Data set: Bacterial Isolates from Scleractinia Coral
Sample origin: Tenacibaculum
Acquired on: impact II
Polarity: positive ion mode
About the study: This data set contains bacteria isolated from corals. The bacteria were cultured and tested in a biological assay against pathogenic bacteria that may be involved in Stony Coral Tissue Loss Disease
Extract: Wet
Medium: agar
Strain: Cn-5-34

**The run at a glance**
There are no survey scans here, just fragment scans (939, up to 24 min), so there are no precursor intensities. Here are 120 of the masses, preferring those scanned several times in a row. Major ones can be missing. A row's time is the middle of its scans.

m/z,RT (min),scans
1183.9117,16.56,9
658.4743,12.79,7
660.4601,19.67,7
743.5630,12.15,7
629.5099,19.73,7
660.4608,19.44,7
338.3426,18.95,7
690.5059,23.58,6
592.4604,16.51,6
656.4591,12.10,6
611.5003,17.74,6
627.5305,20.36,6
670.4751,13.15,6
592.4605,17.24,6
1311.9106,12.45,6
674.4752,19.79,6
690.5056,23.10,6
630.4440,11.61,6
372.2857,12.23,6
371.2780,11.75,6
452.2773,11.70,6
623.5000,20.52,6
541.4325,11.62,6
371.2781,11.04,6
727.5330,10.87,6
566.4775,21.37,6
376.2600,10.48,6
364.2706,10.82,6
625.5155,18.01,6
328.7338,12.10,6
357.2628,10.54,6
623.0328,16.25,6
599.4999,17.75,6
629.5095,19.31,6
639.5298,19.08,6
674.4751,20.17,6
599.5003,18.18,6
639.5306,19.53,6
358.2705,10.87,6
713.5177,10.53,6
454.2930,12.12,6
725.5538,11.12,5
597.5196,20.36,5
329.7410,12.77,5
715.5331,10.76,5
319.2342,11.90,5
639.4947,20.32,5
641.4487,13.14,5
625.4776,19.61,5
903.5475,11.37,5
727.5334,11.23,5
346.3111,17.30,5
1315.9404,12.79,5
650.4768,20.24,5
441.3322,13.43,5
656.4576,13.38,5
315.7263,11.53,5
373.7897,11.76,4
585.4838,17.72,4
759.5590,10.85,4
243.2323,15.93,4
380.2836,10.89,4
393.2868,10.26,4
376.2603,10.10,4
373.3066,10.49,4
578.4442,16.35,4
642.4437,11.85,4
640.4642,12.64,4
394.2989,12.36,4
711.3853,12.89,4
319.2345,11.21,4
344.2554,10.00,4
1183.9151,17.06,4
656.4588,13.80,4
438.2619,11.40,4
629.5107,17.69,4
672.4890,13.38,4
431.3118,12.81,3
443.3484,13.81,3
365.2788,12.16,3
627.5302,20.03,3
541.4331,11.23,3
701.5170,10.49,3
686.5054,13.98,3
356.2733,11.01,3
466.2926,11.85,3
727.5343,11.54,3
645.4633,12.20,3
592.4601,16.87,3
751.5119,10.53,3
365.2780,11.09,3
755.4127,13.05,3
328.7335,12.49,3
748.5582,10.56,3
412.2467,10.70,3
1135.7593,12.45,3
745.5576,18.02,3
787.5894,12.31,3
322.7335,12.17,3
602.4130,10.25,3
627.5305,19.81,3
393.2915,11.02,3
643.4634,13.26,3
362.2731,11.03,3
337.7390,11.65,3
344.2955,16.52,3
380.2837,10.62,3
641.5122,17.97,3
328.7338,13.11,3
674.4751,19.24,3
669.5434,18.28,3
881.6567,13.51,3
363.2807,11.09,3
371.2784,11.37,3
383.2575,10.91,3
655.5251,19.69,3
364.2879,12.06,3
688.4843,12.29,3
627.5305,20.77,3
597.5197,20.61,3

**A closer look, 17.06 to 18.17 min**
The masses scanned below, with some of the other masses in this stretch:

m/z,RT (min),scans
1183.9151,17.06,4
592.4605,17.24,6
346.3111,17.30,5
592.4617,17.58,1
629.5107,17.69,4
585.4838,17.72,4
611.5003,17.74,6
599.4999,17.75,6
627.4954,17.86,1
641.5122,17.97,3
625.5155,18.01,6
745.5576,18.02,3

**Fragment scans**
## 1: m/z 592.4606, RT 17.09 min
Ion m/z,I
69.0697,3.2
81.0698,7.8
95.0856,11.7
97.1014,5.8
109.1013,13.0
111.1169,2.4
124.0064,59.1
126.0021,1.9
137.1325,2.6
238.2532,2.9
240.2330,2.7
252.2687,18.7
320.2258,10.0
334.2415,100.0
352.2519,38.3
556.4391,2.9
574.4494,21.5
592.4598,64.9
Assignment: Ion formula C32H66NO6S+; adduct and structure open. Class: Fatty Acyls.
Peaks:
m/z 592.4598 C32H66NO6S+ (precursor)
m/z 574.4494 C32H64NO5S+
m/z 352.2519 C17H38NO4S+
m/z 334.2415 C17H36NO3S+
m/z 320.2258 C16H34NO3S+
m/z 252.2687 C17H34N+
m/z 124.0064 C2H6NO3S+
m/z 109.1013 C8H13+
m/z 97.1014 C7H13+
m/z 95.0856 C7H11+
m/z 81.0698 C6H9+

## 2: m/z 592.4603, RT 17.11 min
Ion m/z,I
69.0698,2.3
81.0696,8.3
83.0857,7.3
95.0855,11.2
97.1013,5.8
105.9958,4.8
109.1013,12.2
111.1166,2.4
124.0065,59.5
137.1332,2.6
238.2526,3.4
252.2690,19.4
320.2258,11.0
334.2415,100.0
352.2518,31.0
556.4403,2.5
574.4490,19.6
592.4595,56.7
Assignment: Ion formula C32H66NO6S+; adduct and structure open.
Peaks:
m/z 592.4595 C32H66NO6S+ (precursor)
m/z 574.4490 C32H64NO5S+
m/z 352.2518 C17H38NO4S+
m/z 334.2415 C17H36NO3S+
m/z 320.2258 C16H34NO3S+
m/z 252.2690 C17H34N+
m/z 124.0065 C2H6NO3S+
m/z 109.1013 C8H13+
m/z 105.9958 C2H4NO2S+
m/z 97.1013 C7H13+
m/z 95.0855 C7H11+
m/z 83.0857 C6H11+
m/z 81.0696 C6H9+

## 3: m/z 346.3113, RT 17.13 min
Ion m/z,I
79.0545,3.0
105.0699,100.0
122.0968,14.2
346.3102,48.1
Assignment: C23H40NO+; most likely C23H39NO as [M+H]+. No structure assigned. Class: Fatty Acyls.
Peaks:
m/z 346.3102 C23H40NO+ (precursor)
m/z 122.0968 C8H12N+
m/z 105.0699 C8H9+

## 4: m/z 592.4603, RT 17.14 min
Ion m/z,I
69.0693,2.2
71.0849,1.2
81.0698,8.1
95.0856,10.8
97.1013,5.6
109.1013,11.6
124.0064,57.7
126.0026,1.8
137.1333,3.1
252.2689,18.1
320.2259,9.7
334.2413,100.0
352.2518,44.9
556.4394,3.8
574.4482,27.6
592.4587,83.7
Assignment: Ion formula C32H66NO6S+; adduct and structure open. Class: Fatty Acyls.
Peaks:
m/z 592.4587 C32H66NO6S+ (precursor)
m/z 574.4482 C32H64NO5S+
m/z 352.2518 C17H38NO4S+
m/z 334.2413 C17H36NO3S+
m/z 320.2259 C16H34NO3S+
m/z 252.2689 C17H34N+
m/z 124.0064 C2H6NO3S+
m/z 109.1013 C8H13+
m/z 97.1013 C7H13+
m/z 95.0856 C7H11+
m/z 81.0698 C6H9+

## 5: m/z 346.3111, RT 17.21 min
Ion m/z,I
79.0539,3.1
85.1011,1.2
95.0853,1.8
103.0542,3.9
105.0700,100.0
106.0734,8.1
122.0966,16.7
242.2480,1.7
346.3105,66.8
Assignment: C23H40NO+; most likely C23H39NO as [M+H]+. No structure assigned. Class: Fatty Acyls.
Structure candidates for C23H39NO [M+H]+, most likely first:
N-(2-phenylethyl)pentadecanamide, CCCCCCCCCCCCCCC(=O)NCCc1ccccc1: 5%
other: 95%
Peaks:
m/z 346.3105 C23H40NO+ (precursor)
m/z 122.0966 C8H12N+
m/z 105.0700 C8H9+

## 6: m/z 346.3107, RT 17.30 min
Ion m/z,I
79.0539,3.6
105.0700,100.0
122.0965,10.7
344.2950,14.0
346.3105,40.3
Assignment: C23H40NO+; most likely C23H39NO as [M+H]+. No structure assigned. Class: Fatty Acyls.
Peaks:
m/z 346.3105 C23H40NO+ (precursor)
m/z 122.0965 C8H12N+
m/z 105.0700 C8H9+

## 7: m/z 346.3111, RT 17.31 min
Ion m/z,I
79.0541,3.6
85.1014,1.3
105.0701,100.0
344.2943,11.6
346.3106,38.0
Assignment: Ion formula C23H40NO+; adduct and structure open.
Peaks:
m/z 346.3106 C23H40NO+ (precursor)
m/z 105.0701 C8H9+

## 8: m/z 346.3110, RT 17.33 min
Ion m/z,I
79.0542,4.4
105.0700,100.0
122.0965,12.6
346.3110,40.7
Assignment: C23H40NO+; most likely C23H39NO as [M+H]+. No structure assigned.
Peaks:
m/z 346.3110 C23H40NO+ (precursor)
m/z 122.0965 C8H12N+
m/z 105.0700 C8H9+
m/z 79.0542 C6H7+

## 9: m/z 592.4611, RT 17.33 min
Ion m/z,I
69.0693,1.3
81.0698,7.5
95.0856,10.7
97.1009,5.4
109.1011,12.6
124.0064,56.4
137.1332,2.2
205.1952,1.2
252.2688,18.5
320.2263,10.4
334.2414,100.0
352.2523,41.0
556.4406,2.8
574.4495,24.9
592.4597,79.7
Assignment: C32H66NO6S+; most likely C32H65NO6S as [M+H]+. No structure assigned.
Structure candidates for C32H65NO6S [M+H]+, most likely first:
CC(C)CCCCCCCCCCCC(O)C(CS(=O)(=O)O)NC(=O)C(O)CCCCCCCCCCC(C)C: 23%
CCCCCCCCCCCCCCC(O)C(CS(=O)(=O)O)NC(=O)C(O)CCCCCCCCCCCCC: 3%
other: 74%
Peaks:
m/z 592.4597 C32H66NO6S+ (precursor)
m/z 574.4495 C32H64NO5S+
m/z 352.2523 C17H38NO4S+
m/z 334.2414 C17H36NO3S+
m/z 320.2263 C16H34NO3S+
m/z 252.2688 C17H34N+
m/z 124.0064 C2H6NO3S+
m/z 109.1011 C8H13+
m/z 97.1009 C7H13+
m/z 95.0856 C7H11+
m/z 81.0698 C6H9+

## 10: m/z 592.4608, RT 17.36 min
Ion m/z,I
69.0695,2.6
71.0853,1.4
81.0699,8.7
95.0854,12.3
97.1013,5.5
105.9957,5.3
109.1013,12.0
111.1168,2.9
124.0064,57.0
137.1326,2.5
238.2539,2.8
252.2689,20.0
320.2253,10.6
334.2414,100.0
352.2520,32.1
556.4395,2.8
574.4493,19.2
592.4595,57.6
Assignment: C32H66NO6S+; most likely C32H65NO6S as [M+H]+. No structure assigned.
Structure candidates for C32H65NO6S [M+H]+, most likely first:
CC(C)CCCCCCCCCCCC(O)C(CS(=O)(=O)O)NC(=O)C(O)CCCCCCCCCCC(C)C: 23%
CCCCCCCCCCCCCCC(O)C(CS(=O)(=O)O)NC(=O)C(O)CCCCCCCCCCCCC: 3%
other: 74%
Peaks:
m/z 592.4595 C32H66NO6S+ (precursor)
m/z 574.4493 C32H64NO5S+
m/z 352.2520 C17H38NO4S+
m/z 334.2414 C17H36NO3S+
m/z 320.2253 C16H34NO3S+
m/z 252.2689 C17H34N+
m/z 124.0064 C2H6NO3S+
m/z 109.1013 C8H13+
m/z 105.9957 C2H4NO2S+
m/z 97.1013 C7H13+
m/z 95.0854 C7H11+
m/z 81.0699 C6H9+

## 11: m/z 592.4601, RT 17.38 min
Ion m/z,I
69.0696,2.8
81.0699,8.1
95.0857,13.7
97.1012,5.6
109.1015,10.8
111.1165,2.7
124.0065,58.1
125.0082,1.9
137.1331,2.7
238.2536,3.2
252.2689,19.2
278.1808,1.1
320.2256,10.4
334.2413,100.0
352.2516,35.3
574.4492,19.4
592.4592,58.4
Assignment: C32H66NO6S+; most likely C32H65NO6S as [M+H]+. No structure assigned. Class: Fatty Acyls.
Structure candidates for C32H65NO6S [M+H]+, most likely first:
CC(C)CCCCCCCCCCCC(O)C(CS(=O)(=O)O)NC(=O)C(O)CCCCCCCCCCC(C)C: 23%
CCCCCCCCCCCCCCC(O)C(CS(=O)(=O)O)NC(=O)C(O)CCCCCCCCCCCCC: 3%
other: 74%
Peaks:
m/z 592.4592 C32H66NO6S+ (precursor)
m/z 574.4492 C32H64NO5S+
m/z 352.2516 C17H38NO4S+
m/z 334.2413 C17H36NO3S+
m/z 320.2256 C16H34NO3S+
m/z 252.2689 C17H34N+
m/z 124.0065 C2H6NO3S+
m/z 109.1015 C8H13+
m/z 97.1012 C7H13+
m/z 95.0857 C7H11+
m/z 81.0699 C6H9+

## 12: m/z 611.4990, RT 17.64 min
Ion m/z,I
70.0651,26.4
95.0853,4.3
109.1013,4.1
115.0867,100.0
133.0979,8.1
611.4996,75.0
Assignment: Ion formula C35H67N2O6+; adduct and structure open. Class: Carboxylic acids and derivatives.
Peaks:
m/z 611.4996 C35H67N2O6+ (precursor)
m/z 133.0979 C5H13N2O2+
m/z 115.0867 C5H11N2O+
m/z 109.1013 C8H13+
m/z 95.0853 C7H11+
m/z 70.0651 C4H8N+

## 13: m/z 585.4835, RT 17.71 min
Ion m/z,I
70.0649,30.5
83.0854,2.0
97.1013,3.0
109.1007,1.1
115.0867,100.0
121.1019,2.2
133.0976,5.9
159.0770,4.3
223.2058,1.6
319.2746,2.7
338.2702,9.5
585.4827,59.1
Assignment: Tentative composition C33H65N2O6+. Class: Carboxylic acids and derivatives.
Peaks:
m/z 585.4827 C33H65N2O6+ (precursor)
m/z 338.2702 C20H36NO3+
m/z 159.0770 C6H11N2O3+
m/z 133.0976 C5H13N2O2+
m/z 115.0867 C5H11N2O+
m/z 70.0649 C4H8N+

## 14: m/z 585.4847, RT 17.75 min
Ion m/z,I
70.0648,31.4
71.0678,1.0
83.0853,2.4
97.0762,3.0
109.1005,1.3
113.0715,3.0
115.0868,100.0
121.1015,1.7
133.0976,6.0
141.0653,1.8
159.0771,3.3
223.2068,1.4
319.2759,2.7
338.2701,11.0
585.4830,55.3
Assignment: Tentative composition C33H65N2O6+.
Peaks:
m/z 585.4830 C33H65N2O6+ (precursor)
m/z 338.2701 C20H36NO3+
m/z 133.0976 C5H13N2O2+
m/z 115.0868 C5H11N2O+
m/z 70.0648 C4H8N+

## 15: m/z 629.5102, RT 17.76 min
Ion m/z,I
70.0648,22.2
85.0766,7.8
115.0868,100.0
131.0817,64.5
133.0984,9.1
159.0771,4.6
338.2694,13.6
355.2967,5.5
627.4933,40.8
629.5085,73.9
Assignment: Tentative composition C35H69N2O7+.
Peaks:
m/z 629.5085 C35H69N2O7+ (precursor)
m/z 355.2967 C20H39N2O3+
m/z 338.2694 C20H36NO3+
m/z 159.0771 C6H11N2O3+
m/z 131.0817 C5H11N2O2+
m/z 115.0868 C5H11N2O+
m/z 85.0766 C4H9N2+
m/z 70.0648 C4H8N+

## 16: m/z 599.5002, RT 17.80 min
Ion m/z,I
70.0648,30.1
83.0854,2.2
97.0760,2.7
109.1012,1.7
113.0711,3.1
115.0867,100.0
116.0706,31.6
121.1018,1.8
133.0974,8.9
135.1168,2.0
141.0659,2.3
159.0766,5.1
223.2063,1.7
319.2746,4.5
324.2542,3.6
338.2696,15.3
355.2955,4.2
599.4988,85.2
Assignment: C34H67N2O6+; most likely C34H66N2O6 as [M+H]+. No structure assigned. Class: Carboxylic acids and derivatives.
Peaks:
m/z 599.4988 C34H67N2O6+ (precursor)
m/z 355.2955 C20H39N2O3+
m/z 338.2696 C20H36NO3+
m/z 319.2746 C20H35N2O+
m/z 159.0766 C6H11N2O3+
m/z 133.0974 C5H13N2O2+
m/z 116.0706 C5H10NO2+
m/z 115.0867 C5H11N2O+
m/z 70.0648 C4H8N+

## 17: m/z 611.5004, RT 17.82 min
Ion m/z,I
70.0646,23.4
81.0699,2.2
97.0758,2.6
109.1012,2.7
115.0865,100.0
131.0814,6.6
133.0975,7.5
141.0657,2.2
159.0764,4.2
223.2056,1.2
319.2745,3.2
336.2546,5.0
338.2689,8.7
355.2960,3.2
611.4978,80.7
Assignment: C35H67N2O6+; most likely C35H66N2O6 as [M+H]+. No structure assigned. Class: Carboxylic acids and derivatives.
Peaks:
m/z 611.4978 C35H67N2O6+ (precursor)
m/z 338.2689 C20H36NO3+
m/z 336.2546 C20H34NO3+
m/z 159.0764 C6H11N2O3+
m/z 133.0975 C5H13N2O2+
m/z 131.0814 C5H11N2O2+
m/z 115.0865 C5H11N2O+
m/z 70.0646 C4H8N+

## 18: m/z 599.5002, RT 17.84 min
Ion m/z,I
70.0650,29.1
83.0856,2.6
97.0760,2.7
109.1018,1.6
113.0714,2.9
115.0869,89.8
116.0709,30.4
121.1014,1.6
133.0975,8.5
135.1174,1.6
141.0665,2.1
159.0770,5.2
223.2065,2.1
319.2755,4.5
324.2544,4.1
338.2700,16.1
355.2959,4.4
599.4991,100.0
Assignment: C34H67N2O6+; most likely C34H66N2O6 as [M+H]+. No structure assigned. Class: Carboxylic acids and derivatives.
Peaks:
m/z 599.4991 C34H67N2O6+ (precursor)
m/z 355.2959 C20H39N2O3+
m/z 338.2700 C20H36NO3+
m/z 324.2544 C19H34NO3+
m/z 319.2755 C20H35N2O+
m/z 159.0770 C6H11N2O3+
m/z 133.0975 C5H13N2O2+
m/z 116.0709 C5H10NO2+
m/z 115.0869 C5H11N2O+
m/z 70.0650 C4H8N+

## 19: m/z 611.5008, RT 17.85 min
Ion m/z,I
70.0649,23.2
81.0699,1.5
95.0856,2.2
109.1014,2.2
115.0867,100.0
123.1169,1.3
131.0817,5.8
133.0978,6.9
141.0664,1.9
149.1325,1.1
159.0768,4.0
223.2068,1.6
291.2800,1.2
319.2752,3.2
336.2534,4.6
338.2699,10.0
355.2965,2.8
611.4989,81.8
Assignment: C35H67N2O6+; most likely C35H66N2O6 as [M+H]+. No structure assigned. Class: Carboxylic acids and derivatives.
Peaks:
m/z 611.4989 C35H67N2O6+ (precursor)
m/z 338.2699 C20H36NO3+
m/z 336.2534 C20H34NO3+
m/z 133.0978 C5H13N2O2+
m/z 131.0817 C5H11N2O2+
m/z 115.0867 C5H11N2O+
m/z 70.0649 C4H8N+

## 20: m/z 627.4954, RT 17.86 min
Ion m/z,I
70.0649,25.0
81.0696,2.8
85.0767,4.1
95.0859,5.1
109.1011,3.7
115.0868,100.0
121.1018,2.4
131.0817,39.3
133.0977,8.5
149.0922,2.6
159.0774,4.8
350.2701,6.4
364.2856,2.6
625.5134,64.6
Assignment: Low-mass fragments fit 115.0868 C5H11N2O+, 95.0859 C7H11+, 70.0649 C4H8N+. No confident formula. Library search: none.

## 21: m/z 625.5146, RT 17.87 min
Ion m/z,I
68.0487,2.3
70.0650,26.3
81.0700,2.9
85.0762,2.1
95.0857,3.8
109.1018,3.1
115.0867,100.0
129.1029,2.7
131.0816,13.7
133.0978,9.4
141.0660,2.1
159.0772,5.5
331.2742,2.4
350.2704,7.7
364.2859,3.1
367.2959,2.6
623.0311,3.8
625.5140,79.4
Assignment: C36H69N2O6+; most likely C36H68N2O6 as [M+H]+. No structure assigned. Class: Carboxylic acids and derivatives.
Peaks:
m/z 625.5140 C36H69N2O6+ (precursor)
m/z 350.2704 C21H36NO3+
m/z 159.0772 C6H11N2O3+
m/z 133.0978 C5H13N2O2+
m/z 131.0816 C5H11N2O2+
m/z 115.0867 C5H11N2O+
m/z 70.0650 C4H8N+

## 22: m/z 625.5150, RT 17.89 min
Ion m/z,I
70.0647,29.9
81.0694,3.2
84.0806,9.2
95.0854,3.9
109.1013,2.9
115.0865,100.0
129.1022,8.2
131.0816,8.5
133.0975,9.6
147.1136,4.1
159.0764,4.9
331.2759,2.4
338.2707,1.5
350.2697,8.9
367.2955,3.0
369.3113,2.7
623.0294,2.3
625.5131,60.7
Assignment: C36H69N2O6+; most likely C36H68N2O6 as [M+H]+. No structure assigned. Class: Carboxylic acids and derivatives.
Peaks:
m/z 625.5131 C36H69N2O6+ (precursor)
m/z 350.2697 C21H36NO3+
m/z 159.0764 C6H11N2O3+
m/z 147.1136 C6H15N2O2+
m/z 133.0975 C5H13N2O2+
m/z 131.0816 C5H11N2O2+
m/z 129.1022 C6H13N2O+
m/z 115.0865 C5H11N2O+
m/z 84.0806 C5H10N+
m/z 70.0647 C4H8N+

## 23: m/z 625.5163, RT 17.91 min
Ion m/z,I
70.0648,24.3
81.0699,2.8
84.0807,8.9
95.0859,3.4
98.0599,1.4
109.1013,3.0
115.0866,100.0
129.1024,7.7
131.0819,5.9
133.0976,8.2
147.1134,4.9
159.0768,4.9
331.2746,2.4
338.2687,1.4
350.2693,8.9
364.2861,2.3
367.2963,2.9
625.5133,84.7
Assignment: C36H69N2O6+; most likely C36H68N2O6 as [M+H]+. No structure assigned. Class: Carboxylic acids and derivatives.
Peaks:
m/z 625.5133 C36H69N2O6+ (precursor)
m/z 350.2693 C21H36NO3+
m/z 159.0768 C6H11N2O3+
m/z 147.1134 C6H15N2O2+
m/z 133.0976 C5H13N2O2+
m/z 131.0819 C5H11N2O2+
m/z 129.1024 C6H13N2O+
m/z 115.0866 C5H11N2O+
m/z 84.0807 C5H10N+
m/z 70.0648 C4H8N+

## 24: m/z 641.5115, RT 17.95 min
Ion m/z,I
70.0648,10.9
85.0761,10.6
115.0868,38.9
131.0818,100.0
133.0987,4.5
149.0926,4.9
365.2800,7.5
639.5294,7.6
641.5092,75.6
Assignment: Low-mass fragments fit 115.0868 C5H11N2O+, 85.0761 C4H9N2+, 70.0648 C4H8N+. Ranked ion formulas (unconfirmed): C36H69N2O7+, score 0.26. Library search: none.

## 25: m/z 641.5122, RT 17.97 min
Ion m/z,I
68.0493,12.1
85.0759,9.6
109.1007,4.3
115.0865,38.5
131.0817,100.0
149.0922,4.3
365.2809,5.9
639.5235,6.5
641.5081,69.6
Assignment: Low-mass fragments fit 115.0865 C5H11N2O+, 85.0759 C4H9N2+, 68.0493 C4H6N+. Ranked ion formulas (unconfirmed): C36H69N2O7+, score 0.15. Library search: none.

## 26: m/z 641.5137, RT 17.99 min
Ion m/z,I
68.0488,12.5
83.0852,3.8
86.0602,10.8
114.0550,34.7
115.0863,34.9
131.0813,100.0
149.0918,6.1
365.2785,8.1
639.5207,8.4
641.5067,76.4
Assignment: Low-mass fragments fit 149.0918 C5H13N2O3+, 131.0813 C5H11N2O2+, 115.0863 C5H11N2O+, 114.0550 C5H8NO2+, 86.0602 C4H8NO+, 68.0488 C4H6N+. No confident formula. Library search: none.

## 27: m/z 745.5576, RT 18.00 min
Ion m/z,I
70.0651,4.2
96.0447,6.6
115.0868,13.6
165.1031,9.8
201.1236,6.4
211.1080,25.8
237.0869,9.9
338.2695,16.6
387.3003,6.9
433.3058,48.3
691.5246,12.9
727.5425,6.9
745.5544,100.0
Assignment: Precursor loses 3 H2O to 691.5246. Low-mass fragments fit 115.0868 C5H11N2O+, 96.0447 C5H6NO+, 70.0651 C4H8N+. Ranked ion formulas (unconfirmed): C40H77N2O10+, score 0.09. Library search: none.

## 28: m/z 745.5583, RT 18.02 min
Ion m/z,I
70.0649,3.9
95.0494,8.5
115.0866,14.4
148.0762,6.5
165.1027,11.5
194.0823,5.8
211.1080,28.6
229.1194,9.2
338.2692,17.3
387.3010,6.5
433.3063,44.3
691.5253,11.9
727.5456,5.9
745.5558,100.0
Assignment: Tentatively the lipid PE 36:2 (C41H78NO8P, [M+H]+). The selected precursor is its M+1 isotope peak.

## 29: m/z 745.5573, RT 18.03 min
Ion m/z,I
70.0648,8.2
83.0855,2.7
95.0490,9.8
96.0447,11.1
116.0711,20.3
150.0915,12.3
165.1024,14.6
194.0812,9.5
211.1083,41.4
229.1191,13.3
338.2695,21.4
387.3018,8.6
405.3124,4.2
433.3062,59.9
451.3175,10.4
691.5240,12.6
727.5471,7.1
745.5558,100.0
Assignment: Precursor loses H2O to 727.5471, 3 H2O to 691.5240. Low-mass fragments fit 116.0711 C5H10NO2+, 96.0447 C5H6NO+, 70.0648 C4H8N+. No confident formula. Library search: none.

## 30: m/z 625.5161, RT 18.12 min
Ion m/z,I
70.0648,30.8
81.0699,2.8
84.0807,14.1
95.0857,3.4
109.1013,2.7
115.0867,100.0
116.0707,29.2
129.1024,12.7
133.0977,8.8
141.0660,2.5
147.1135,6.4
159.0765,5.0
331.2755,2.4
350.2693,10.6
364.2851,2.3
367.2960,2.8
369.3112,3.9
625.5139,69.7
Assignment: C36H69N2O6+; most likely C36H68N2O6 as [M+H]+. No structure assigned. Class: Carboxylic acids and derivatives.
Peaks:
m/z 625.5139 C36H69N2O6+ (precursor)
m/z 350.2693 C21H36NO3+
m/z 159.0765 C6H11N2O3+
m/z 147.1135 C6H15N2O2+
m/z 133.0977 C5H13N2O2+
m/z 129.1024 C6H13N2O+
m/z 116.0707 C5H10NO2+
m/z 115.0867 C5H11N2O+
m/z 84.0807 C5H10N+
m/z 70.0648 C4H8N+

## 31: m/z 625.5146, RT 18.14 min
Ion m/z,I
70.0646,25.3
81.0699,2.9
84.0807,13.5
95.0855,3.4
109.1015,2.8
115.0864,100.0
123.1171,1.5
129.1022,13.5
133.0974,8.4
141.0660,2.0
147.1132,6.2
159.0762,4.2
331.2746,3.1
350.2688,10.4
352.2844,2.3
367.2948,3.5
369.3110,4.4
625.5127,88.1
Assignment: C36H69N2O6+; most likely C36H68N2O6 as [M+H]+. No structure assigned. Class: Carboxylic acids and derivatives.
Peaks:
m/z 625.5127 C36H69N2O6+ (precursor)
m/z 369.3110 C21H41N2O3+
m/z 350.2688 C21H36NO3+
m/z 159.0762 C6H11N2O3+
m/z 147.1132 C6H15N2O2+
m/z 133.0974 C5H13N2O2+
m/z 129.1022 C6H13N2O+
m/z 115.0864 C5H11N2O+
m/z 84.0807 C5H10N+
m/z 70.0646 C4H8N+

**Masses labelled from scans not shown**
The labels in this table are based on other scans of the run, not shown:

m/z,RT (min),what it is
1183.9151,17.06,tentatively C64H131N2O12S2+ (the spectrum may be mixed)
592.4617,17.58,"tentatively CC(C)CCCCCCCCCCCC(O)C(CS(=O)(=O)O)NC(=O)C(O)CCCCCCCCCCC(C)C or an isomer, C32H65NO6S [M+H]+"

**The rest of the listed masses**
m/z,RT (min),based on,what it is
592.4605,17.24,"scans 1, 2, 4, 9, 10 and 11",probably C32H65NO6S [M+H]+
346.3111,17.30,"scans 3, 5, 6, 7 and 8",probably C23H39NO [M+H]+
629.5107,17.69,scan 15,tentatively C35H69N2O7+
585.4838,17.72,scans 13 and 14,tentatively C33H65N2O6+
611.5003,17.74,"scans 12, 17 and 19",probably C35H66N2O6 [M+H]+
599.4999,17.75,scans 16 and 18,probably C34H66N2O6 [M+H]+
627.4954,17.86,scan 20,unknown
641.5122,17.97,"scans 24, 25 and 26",unknown
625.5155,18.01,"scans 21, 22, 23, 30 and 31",probably C36H68N2O6 [M+H]+
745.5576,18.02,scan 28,perhaps an isotope peak of C41H79NO8P+